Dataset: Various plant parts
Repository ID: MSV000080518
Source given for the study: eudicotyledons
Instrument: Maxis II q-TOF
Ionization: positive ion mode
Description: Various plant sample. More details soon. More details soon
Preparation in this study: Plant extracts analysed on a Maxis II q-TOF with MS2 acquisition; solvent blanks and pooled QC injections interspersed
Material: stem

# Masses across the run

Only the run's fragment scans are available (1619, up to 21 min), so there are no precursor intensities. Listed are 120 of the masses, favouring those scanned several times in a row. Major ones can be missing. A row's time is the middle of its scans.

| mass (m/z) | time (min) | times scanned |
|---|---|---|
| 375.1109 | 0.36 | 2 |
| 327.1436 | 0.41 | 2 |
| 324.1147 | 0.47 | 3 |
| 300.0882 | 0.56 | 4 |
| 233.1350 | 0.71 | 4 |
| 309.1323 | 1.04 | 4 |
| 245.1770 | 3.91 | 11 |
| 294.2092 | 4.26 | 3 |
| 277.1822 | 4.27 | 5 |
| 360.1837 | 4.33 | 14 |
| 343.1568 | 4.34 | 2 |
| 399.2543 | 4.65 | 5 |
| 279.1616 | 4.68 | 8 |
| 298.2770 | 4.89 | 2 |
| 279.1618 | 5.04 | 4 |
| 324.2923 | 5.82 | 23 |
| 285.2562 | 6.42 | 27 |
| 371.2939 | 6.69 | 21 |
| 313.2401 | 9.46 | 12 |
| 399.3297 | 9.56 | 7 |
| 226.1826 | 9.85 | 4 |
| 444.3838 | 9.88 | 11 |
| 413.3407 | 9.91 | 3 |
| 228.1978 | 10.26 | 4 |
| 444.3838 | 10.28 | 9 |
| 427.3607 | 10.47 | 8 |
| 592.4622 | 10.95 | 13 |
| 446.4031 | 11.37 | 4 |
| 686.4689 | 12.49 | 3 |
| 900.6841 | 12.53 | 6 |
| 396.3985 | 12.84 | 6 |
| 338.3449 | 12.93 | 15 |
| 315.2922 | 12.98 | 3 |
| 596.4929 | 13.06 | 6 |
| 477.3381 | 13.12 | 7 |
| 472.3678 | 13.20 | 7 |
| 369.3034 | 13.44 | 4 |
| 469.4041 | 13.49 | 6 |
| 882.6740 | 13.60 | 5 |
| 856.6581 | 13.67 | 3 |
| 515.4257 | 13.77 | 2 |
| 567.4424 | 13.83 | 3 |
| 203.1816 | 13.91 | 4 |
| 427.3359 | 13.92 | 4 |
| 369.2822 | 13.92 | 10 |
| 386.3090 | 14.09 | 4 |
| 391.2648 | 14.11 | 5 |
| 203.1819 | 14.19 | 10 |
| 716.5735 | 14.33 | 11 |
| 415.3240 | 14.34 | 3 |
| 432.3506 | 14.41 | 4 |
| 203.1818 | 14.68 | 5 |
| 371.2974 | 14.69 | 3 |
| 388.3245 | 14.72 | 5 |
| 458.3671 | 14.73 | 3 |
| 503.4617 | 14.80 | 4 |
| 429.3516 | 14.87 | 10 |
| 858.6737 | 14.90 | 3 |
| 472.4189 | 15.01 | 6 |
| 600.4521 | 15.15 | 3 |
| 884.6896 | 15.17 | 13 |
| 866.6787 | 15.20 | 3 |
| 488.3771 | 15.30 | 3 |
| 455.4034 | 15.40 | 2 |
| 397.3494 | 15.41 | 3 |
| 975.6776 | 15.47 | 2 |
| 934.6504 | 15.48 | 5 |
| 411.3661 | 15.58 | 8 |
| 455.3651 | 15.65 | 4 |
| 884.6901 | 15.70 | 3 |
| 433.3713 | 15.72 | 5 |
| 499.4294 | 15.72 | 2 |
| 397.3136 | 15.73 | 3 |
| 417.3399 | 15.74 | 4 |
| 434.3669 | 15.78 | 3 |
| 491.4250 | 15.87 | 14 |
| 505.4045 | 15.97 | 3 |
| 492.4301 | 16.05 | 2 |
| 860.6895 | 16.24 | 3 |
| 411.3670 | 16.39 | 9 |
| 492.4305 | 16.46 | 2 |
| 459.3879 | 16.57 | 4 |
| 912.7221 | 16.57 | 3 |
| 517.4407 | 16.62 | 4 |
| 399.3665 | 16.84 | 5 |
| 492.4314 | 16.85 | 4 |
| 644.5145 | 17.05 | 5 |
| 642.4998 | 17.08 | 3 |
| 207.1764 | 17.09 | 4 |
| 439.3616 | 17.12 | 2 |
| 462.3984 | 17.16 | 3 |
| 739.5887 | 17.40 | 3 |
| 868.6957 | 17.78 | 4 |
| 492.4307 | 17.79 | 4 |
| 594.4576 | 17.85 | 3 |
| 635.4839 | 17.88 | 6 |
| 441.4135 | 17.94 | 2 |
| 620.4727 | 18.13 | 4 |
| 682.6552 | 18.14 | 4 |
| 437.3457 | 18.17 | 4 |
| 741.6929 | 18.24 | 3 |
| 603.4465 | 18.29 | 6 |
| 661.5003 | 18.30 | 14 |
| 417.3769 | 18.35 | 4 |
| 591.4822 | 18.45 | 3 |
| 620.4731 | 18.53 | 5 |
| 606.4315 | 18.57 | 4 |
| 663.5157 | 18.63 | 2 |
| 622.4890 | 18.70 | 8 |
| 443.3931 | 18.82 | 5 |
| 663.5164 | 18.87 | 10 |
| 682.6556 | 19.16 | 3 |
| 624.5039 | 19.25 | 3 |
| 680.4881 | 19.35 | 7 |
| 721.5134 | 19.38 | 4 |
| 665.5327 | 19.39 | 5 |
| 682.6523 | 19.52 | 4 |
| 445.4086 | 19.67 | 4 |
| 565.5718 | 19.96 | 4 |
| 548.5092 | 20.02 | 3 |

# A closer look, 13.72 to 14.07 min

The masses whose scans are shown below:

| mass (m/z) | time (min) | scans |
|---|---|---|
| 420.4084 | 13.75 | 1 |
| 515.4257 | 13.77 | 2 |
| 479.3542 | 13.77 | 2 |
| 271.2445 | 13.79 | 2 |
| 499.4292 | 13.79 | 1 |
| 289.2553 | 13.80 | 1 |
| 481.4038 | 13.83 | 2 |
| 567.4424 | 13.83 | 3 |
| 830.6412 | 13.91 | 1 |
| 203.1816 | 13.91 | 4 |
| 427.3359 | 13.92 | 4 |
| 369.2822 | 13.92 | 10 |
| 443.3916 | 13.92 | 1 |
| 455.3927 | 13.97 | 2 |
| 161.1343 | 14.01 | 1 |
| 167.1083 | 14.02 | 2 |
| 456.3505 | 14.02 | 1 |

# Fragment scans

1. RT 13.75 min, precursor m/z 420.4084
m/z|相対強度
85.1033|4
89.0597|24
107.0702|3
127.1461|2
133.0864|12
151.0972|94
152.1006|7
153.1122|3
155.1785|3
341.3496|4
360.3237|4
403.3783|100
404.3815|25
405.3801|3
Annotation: Likely formula C24H50O4 ([M+NH4]+, ion C24H54NO4+). This scan alone may not settle the call.
Candidates for C24H50O4 [M+NH4]+, with the chance of each:
2-[2-(2-octadecoxyethoxy)ethoxy]ethanol, CCCCCCCCCCCCCCCCCCOCCOCCOCCO 0.41
something else 0.59
Assigned peaks:
151.0972 = C6H15O4+
403.3783 = C24H51O4+

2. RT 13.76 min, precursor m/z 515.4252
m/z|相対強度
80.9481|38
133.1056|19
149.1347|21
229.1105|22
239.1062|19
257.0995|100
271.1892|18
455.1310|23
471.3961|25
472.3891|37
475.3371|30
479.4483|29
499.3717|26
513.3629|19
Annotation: Mass differences fit HCl to 479.4483. No formula scored well. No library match.

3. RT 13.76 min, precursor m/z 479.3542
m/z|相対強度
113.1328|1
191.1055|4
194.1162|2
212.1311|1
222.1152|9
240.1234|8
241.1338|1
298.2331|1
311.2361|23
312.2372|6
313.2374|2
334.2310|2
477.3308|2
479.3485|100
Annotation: Ion formula probably C30H48NaO3+.
Assigned peaks:
113.1328 = C8H17+
479.3485 = C30H48NaO3+ (precursor)

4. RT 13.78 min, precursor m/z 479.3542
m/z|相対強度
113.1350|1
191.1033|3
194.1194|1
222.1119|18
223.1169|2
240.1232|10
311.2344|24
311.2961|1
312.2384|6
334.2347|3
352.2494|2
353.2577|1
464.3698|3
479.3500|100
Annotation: Ion formula probably C30H48NaO3+.

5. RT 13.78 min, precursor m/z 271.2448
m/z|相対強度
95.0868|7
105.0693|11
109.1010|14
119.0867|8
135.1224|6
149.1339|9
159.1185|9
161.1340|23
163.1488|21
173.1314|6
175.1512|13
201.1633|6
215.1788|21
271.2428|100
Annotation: Ion formula probably C20H31+.
Assigned peaks:
95.0868 = C7H11+
105.0693 = C8H9+
109.1010 = C8H13+
119.0867 = C9H11+
161.1340 = C12H17+
163.1488 = C12H19+
173.1314 = C13H17+
201.1633 = C15H21+
215.1788 = C16H23+
271.2428 = C20H31+ (precursor)

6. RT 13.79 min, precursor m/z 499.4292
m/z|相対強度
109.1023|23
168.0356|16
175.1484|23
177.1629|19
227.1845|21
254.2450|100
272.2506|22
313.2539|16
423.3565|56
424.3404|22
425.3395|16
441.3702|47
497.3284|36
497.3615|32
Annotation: Ion formula probably C32H55N2O2+. This ion alone may not settle the call.
Assigned peaks:
109.1023 = C8H13+
175.1484 = C13H19+
177.1629 = C13H21+
254.2450 = C16H32NO+
313.2539 = C22H33O+
423.3565 = C30H47O+
425.3395 = C29H45O2+
441.3702 = C30H49O2+

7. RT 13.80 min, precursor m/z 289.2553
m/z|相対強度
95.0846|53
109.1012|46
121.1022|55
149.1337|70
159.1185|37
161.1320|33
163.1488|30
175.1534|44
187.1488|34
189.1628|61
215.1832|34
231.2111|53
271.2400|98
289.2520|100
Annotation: Composition C20H33O+; not identified further.
Assigned peaks:
95.0846 = C7H11+
109.1012 = C8H13+
161.1320 = C12H17+
163.1488 = C12H19+
187.1488 = C14H19+
189.1628 = C14H21+
231.2111 = C17H27+
271.2400 = C20H31+
289.2520 = C20H33O+ (precursor)

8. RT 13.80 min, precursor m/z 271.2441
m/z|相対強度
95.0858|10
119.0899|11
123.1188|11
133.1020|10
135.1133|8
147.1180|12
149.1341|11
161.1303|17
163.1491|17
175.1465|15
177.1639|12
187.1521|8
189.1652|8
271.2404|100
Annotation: Composition C20H31+; not identified further.
Assigned peaks:
95.0858 = C7H11+
133.1020 = C10H13+
147.1180 = C11H15+
161.1303 = C12H17+
163.1491 = C12H19+
175.1465 = C13H19+
177.1639 = C13H21+
189.1652 = C14H21+
271.2404 = C20H31+ (precursor)

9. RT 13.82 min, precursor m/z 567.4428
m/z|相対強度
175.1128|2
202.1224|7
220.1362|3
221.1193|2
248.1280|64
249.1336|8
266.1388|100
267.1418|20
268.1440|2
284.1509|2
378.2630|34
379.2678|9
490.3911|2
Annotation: Ion formula probably C32H59N2O6+. This scan alone may not settle the call.
Assigned peaks:
202.1224 = C13H16NO+
248.1280 = C14H18NO3+
266.1388 = C14H20NO4+
378.2630 = C22H36NO4+

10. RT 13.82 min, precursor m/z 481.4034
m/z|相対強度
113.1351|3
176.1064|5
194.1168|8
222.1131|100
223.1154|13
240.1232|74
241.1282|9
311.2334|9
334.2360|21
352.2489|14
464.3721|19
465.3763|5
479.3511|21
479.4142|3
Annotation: Likely formula C28H49NO4 ([M+NH4]+, ion C28H53N2O4+). Class: Fatty Acyls. This scan alone may not settle the call.
Assigned peaks:
176.1064 = C11H14NO+
194.1168 = C11H16NO2+
222.1131 = C12H16NO3+
240.1232 = C12H18NO4+
311.2334 = C17H31N2O3+
352.2489 = C20H34NO4+
464.3721 = C28H50NO4+

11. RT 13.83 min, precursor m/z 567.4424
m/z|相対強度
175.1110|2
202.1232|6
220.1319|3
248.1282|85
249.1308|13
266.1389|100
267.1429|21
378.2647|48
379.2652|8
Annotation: Ion formula probably C32H59N2O6+. This scan alone may not settle the call.
Assigned peaks:
202.1232 = C13H16NO+
248.1282 = C14H18NO3+
266.1389 = C14H20NO4+
378.2647 = C22H36NO4+

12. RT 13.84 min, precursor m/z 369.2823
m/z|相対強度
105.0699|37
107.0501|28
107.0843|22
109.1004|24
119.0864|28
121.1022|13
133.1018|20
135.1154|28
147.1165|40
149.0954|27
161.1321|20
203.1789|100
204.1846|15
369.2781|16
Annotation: Ion formula probably C25H37O2+.
Assigned peaks:
105.0699 = C8H9+
107.0501 = C7H7O+
107.0843 = C8H11+
109.1004 = C8H13+
119.0864 = C9H11+
133.1018 = C10H13+
135.1154 = C10H15+
147.1165 = C11H15+
149.0954 = C10H13O+
161.1321 = C12H17+
203.1789 = C15H23+
369.2781 = C25H37O2+ (precursor)

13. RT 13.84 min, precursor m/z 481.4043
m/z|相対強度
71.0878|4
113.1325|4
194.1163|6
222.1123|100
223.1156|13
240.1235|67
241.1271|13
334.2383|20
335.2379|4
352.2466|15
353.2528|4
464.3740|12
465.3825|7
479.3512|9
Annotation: Likely formula C28H49NO4 ([M+NH4]+, ion C28H53N2O4+). This scan alone may not settle the call.
Assigned peaks:
194.1163 = C11H16NO2+
222.1123 = C12H16NO3+
240.1235 = C12H18NO4+
352.2466 = C20H34NO4+
464.3740 = C28H50NO4+

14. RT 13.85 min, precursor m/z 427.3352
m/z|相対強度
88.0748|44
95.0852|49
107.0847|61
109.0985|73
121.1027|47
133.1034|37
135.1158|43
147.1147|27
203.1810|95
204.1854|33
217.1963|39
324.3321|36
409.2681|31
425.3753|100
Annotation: Small ions: 88.0748 C4H10NO+. No formula scored well. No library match.

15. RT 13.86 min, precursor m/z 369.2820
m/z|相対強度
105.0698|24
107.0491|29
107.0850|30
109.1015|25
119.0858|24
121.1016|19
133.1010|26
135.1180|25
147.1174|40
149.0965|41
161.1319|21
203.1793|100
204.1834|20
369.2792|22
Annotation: Ion formula probably C25H37O2+.
Assigned peaks:
105.0698 = C8H9+
107.0491 = C7H7O+
107.0850 = C8H11+
109.1015 = C8H13+
119.0858 = C9H11+
133.1010 = C10H13+
135.1180 = C10H15+
147.1174 = C11H15+
149.0965 = C10H13O+
161.1319 = C12H17+
203.1793 = C15H23+
369.2792 = C25H37O2+ (precursor)

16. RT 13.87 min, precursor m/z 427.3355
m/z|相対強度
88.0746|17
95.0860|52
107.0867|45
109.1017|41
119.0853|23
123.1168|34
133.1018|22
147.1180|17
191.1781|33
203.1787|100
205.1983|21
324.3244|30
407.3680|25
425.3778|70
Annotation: Small ions: 109.1017 C8H13+, 107.0867 C8H11+, 95.0860 C7H11+, 88.0746 C4H10NO+. No formula scored well. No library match.

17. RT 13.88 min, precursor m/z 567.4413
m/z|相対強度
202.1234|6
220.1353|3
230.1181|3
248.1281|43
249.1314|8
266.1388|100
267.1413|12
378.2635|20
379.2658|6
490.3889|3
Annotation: Ion formula probably C32H59N2O6+. This scan alone may not settle the call.
Assigned peaks:
202.1234 = C13H16NO+
248.1281 = C14H18NO3+
266.1388 = C14H20NO4+
378.2635 = C22H36NO4+

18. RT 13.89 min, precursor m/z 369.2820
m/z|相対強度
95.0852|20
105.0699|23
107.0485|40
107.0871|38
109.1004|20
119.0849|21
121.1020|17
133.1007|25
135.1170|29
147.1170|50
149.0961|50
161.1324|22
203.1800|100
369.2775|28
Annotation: Ion formula probably C25H37O2+.
Assigned peaks:
95.0852 = C7H11+
105.0699 = C8H9+
107.0485 = C7H7O+
107.0871 = C8H11+
109.1004 = C8H13+
119.0849 = C9H11+
133.1007 = C10H13+
135.1170 = C10H15+
147.1170 = C11H15+
149.0961 = C10H13O+
161.1324 = C12H17+
203.1800 = C15H23+
369.2775 = C25H37O2+ (precursor)

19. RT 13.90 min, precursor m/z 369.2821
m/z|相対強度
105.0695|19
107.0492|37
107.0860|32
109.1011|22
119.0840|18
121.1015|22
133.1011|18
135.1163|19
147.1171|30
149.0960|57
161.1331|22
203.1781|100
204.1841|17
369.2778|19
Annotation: Ion formula probably C25H37O2+.
Assigned peaks:
105.0695 = C8H9+
107.0492 = C7H7O+
107.0860 = C8H11+
109.1011 = C8H13+
119.0840 = C9H11+
133.1011 = C10H13+
135.1163 = C10H15+
147.1171 = C11H15+
149.0960 = C10H13O+
161.1331 = C12H17+
203.1781 = C15H23+
369.2778 = C25H37O2+ (precursor)

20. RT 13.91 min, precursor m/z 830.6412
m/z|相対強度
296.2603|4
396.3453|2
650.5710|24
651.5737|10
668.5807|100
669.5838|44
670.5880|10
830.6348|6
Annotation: Mass differences fit C6H10O5 to 668.5807, C6H12O6 to 650.5710. No formula scored well. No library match.

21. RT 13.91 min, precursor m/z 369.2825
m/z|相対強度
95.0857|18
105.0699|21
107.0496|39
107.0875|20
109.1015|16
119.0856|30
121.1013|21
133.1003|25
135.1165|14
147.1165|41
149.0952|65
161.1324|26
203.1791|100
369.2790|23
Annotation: Ion formula probably C25H37O2+.
Assigned peaks:
95.0857 = C7H11+
105.0699 = C8H9+
107.0496 = C7H7O+
109.1015 = C8H13+
119.0856 = C9H11+
133.1003 = C10H13+
135.1165 = C10H15+
147.1165 = C11H15+
149.0952 = C10H13O+
161.1324 = C12H17+
203.1791 = C15H23+
369.2790 = C25H37O2+ (precursor)

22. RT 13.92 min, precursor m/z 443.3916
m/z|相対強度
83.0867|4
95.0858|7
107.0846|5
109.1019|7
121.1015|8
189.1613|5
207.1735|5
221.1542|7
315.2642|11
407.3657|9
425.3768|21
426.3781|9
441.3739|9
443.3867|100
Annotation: Likely formula C30H50O2 ([M+H]+, ion C30H51O2+).
Assigned peaks:
83.0867 = C6H11+
95.0858 = C7H11+
107.0846 = C8H11+
109.1019 = C8H13+
189.1613 = C14H21+
207.1735 = C14H23O+
221.1542 = C14H21O2+
315.2642 = C22H35O+
407.3657 = C30H47+
425.3768 = C30H49O+
443.3867 = C30H51O2+ (precursor)

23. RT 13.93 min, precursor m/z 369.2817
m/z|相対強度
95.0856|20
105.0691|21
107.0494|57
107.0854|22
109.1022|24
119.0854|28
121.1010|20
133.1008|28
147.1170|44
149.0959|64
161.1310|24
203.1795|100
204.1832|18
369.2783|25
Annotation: Ion formula probably C25H37O2+.
Assigned peaks:
95.0856 = C7H11+
105.0691 = C8H9+
107.0494 = C7H7O+
107.0854 = C8H11+
109.1022 = C8H13+
119.0854 = C9H11+
133.1008 = C10H13+
147.1170 = C11H15+
149.0959 = C10H13O+
161.1310 = C12H17+
203.1795 = C15H23+
369.2783 = C25H37O2+ (precursor)

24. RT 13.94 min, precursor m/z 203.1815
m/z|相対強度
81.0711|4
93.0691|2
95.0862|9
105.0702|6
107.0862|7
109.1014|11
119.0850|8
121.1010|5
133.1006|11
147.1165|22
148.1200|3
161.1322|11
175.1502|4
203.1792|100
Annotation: Composition C15H23+; not identified further.
Assigned peaks:
81.0711 = C6H9+
93.0691 = C7H9+
95.0862 = C7H11+
105.0702 = C8H9+
107.0862 = C8H11+
109.1014 = C8H13+
119.0850 = C9H11+
133.1006 = C10H13+
147.1165 = C11H15+
161.1322 = C12H17+
203.1792 = C15H23+ (precursor)

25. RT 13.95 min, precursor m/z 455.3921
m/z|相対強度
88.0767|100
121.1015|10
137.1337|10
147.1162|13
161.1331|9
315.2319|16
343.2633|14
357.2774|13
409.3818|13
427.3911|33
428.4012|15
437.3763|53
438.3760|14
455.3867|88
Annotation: Ion formula probably C31H51O2+. This scan alone may not settle the call.
Candidates for C31H50O2 [M+H]+, with the chance of each:
32-ketoeburicol, C=C(CCC(C)C1CCC2(C=O)C3=C(CCC12C)C1(C)CCC(O)C(C)(C)C1CC3)C(C)C 0.11
CC(C)CCCC(C)C1CCC2(C)C3=C(CCC12C)C1(C)CC(=CO)C(=O)C(C)(C)C1CC3 0.03
something else 0.86
Assigned peaks:
137.1337 = C10H17+
147.1162 = C11H15+
161.1331 = C12H17+
315.2319 = C21H31O2+
343.2633 = C23H35O2+
357.2774 = C24H37O2+
409.3818 = C30H49+
427.3911 = C30H51O+
437.3763 = C31H49O+
455.3867 = C31H51O2+ (precursor)

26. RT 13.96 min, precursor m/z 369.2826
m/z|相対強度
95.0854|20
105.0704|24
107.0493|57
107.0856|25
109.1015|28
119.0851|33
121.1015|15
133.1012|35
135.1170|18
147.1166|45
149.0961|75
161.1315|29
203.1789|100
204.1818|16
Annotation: Ion formula probably C25H37O2+.
Assigned peaks:
95.0854 = C7H11+
105.0704 = C8H9+
107.0493 = C7H7O+
107.0856 = C8H11+
109.1015 = C8H13+
119.0851 = C9H11+
133.1012 = C10H13+
135.1170 = C10H15+
147.1166 = C11H15+
149.0961 = C10H13O+
161.1315 = C12H17+
203.1789 = C15H23+

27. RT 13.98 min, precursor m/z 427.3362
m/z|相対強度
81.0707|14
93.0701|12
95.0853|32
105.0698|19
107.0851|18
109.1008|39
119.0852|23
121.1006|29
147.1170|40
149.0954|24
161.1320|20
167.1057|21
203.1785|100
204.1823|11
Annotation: Small ions: 81.0707 C6H9+. Candidate ion formulas, none certain: C27H43N2O2+, score 0.08. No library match.

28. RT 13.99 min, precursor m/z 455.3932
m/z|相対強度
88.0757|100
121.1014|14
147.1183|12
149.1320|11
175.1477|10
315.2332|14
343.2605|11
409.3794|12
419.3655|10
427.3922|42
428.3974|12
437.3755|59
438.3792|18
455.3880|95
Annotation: Composition C31H51O2+; not identified further.
Assigned peaks:
147.1183 = C11H15+
175.1477 = C13H19+
315.2332 = C21H31O2+
343.2605 = C23H35O2+
409.3794 = C30H49+
419.3655 = C31H47+
427.3922 = C30H51O+
437.3755 = C31H49O+
455.3880 = C31H51O2+ (precursor)

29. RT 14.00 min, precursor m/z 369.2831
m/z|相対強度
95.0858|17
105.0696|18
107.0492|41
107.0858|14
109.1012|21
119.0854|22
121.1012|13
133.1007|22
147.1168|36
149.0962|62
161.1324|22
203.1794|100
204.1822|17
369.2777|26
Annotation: Ion formula probably C25H37O2+.
Assigned peaks:
95.0858 = C7H11+
105.0696 = C8H9+
107.0492 = C7H7O+
107.0858 = C8H11+
109.1012 = C8H13+
119.0854 = C9H11+
133.1007 = C10H13+
147.1168 = C11H15+
149.0962 = C10H13O+
161.1324 = C12H17+
203.1794 = C15H23+
369.2777 = C25H37O2+ (precursor)

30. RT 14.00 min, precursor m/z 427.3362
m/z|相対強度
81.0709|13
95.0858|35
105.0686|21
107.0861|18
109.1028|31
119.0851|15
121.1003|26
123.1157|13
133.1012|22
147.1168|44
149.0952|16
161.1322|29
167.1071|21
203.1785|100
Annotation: Small ions: 109.1028 C8H13+, 107.0861 C8H11+, 81.0709 C6H9+. No formula scored well. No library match.

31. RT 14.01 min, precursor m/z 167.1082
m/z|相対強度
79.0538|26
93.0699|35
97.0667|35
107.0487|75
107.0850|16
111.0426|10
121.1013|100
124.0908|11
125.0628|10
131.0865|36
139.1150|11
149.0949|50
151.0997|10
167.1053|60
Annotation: Composition C10H15O2+; not identified further.
Assigned peaks:
79.0538 = C6H7+
93.0699 = C7H9+
107.0487 = C7H7O+
107.0850 = C8H11+
111.0426 = C6H7O2+
131.0865 = C10H11+
149.0949 = C10H13O+
167.1053 = C10H15O2+ (precursor)

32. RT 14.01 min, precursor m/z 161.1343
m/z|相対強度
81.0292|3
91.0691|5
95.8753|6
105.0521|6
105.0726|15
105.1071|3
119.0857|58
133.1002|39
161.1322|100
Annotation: Mass differences fit C4H8 to 105.0726. Candidate ion formulas, none certain: C12H17+, score 0.32. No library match.

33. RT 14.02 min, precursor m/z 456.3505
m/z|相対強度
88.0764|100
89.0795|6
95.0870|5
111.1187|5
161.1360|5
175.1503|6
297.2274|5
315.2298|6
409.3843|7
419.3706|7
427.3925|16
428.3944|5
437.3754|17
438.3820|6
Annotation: Small ions: 88.0764 C4H10NO+. Candidate ion formulas, none certain: C26H50NO3S+, score 0.22. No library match.

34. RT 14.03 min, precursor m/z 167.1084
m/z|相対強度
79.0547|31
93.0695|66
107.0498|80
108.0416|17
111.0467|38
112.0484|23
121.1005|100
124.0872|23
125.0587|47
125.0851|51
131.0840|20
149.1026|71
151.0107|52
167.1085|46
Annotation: Composition C10H15O2+; not identified further. This scan alone may not settle the call.
Assigned peaks:
79.0547 = C6H7+
93.0695 = C7H9+
107.0498 = C7H7O+
125.0587 = C7H9O2+
131.0840 = C10H11+

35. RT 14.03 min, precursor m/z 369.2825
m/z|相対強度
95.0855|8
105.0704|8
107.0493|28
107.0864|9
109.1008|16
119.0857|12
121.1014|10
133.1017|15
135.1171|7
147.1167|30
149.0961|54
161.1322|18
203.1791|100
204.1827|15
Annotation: Ion formula probably C25H37O2+.
Assigned peaks:
95.0855 = C7H11+
105.0704 = C8H9+
107.0493 = C7H7O+
107.0864 = C8H11+
109.1008 = C8H13+
119.0857 = C9H11+
133.1017 = C10H13+
135.1171 = C10H15+
147.1167 = C11H15+
149.0961 = C10H13O+
161.1322 = C12H17+
203.1791 = C15H23+

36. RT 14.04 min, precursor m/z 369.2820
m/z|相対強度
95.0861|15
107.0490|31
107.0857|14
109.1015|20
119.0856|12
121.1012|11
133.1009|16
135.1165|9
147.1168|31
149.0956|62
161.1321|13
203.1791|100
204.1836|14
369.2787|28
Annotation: Ion formula probably C25H37O2+.
Assigned peaks:
95.0861 = C7H11+
107.0490 = C7H7O+
107.0857 = C8H11+
109.1015 = C8H13+
119.0856 = C9H11+
133.1009 = C10H13+
135.1165 = C10H15+
147.1168 = C11H15+
149.0956 = C10H13O+
161.1321 = C12H17+
203.1791 = C15H23+
369.2787 = C25H37O2+ (precursor)

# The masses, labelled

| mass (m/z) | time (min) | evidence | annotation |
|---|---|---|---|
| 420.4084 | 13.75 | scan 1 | probably C24H50O4 [M+NH4]+ |
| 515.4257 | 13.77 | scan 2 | unlabelled |
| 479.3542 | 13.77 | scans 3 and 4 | tentatively C30H48NaO3+ |
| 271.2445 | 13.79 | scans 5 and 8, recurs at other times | tentatively C20H31+ (perhaps background, or a peak's tail) |
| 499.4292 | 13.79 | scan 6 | tentatively C32H55N2O2+ |
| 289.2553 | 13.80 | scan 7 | C20H33O+ |
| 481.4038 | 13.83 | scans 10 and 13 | probably C28H49NO4 [M+NH4]+ |
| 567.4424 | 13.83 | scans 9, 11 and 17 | tentatively C32H59N2O6+ |
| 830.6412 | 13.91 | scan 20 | unlabelled |
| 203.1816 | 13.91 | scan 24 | C15H23+ |
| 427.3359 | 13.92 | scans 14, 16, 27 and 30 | unlabelled |
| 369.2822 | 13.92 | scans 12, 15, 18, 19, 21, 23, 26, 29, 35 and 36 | tentatively C25H37O2+ |
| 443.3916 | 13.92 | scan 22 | probably C30H50O2 [M+H]+ |
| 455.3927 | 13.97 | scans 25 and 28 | tentatively C31H51O2+ |
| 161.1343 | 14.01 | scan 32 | unlabelled |
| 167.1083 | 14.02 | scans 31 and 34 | C10H15O2+ |
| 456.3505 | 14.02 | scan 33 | unlabelled |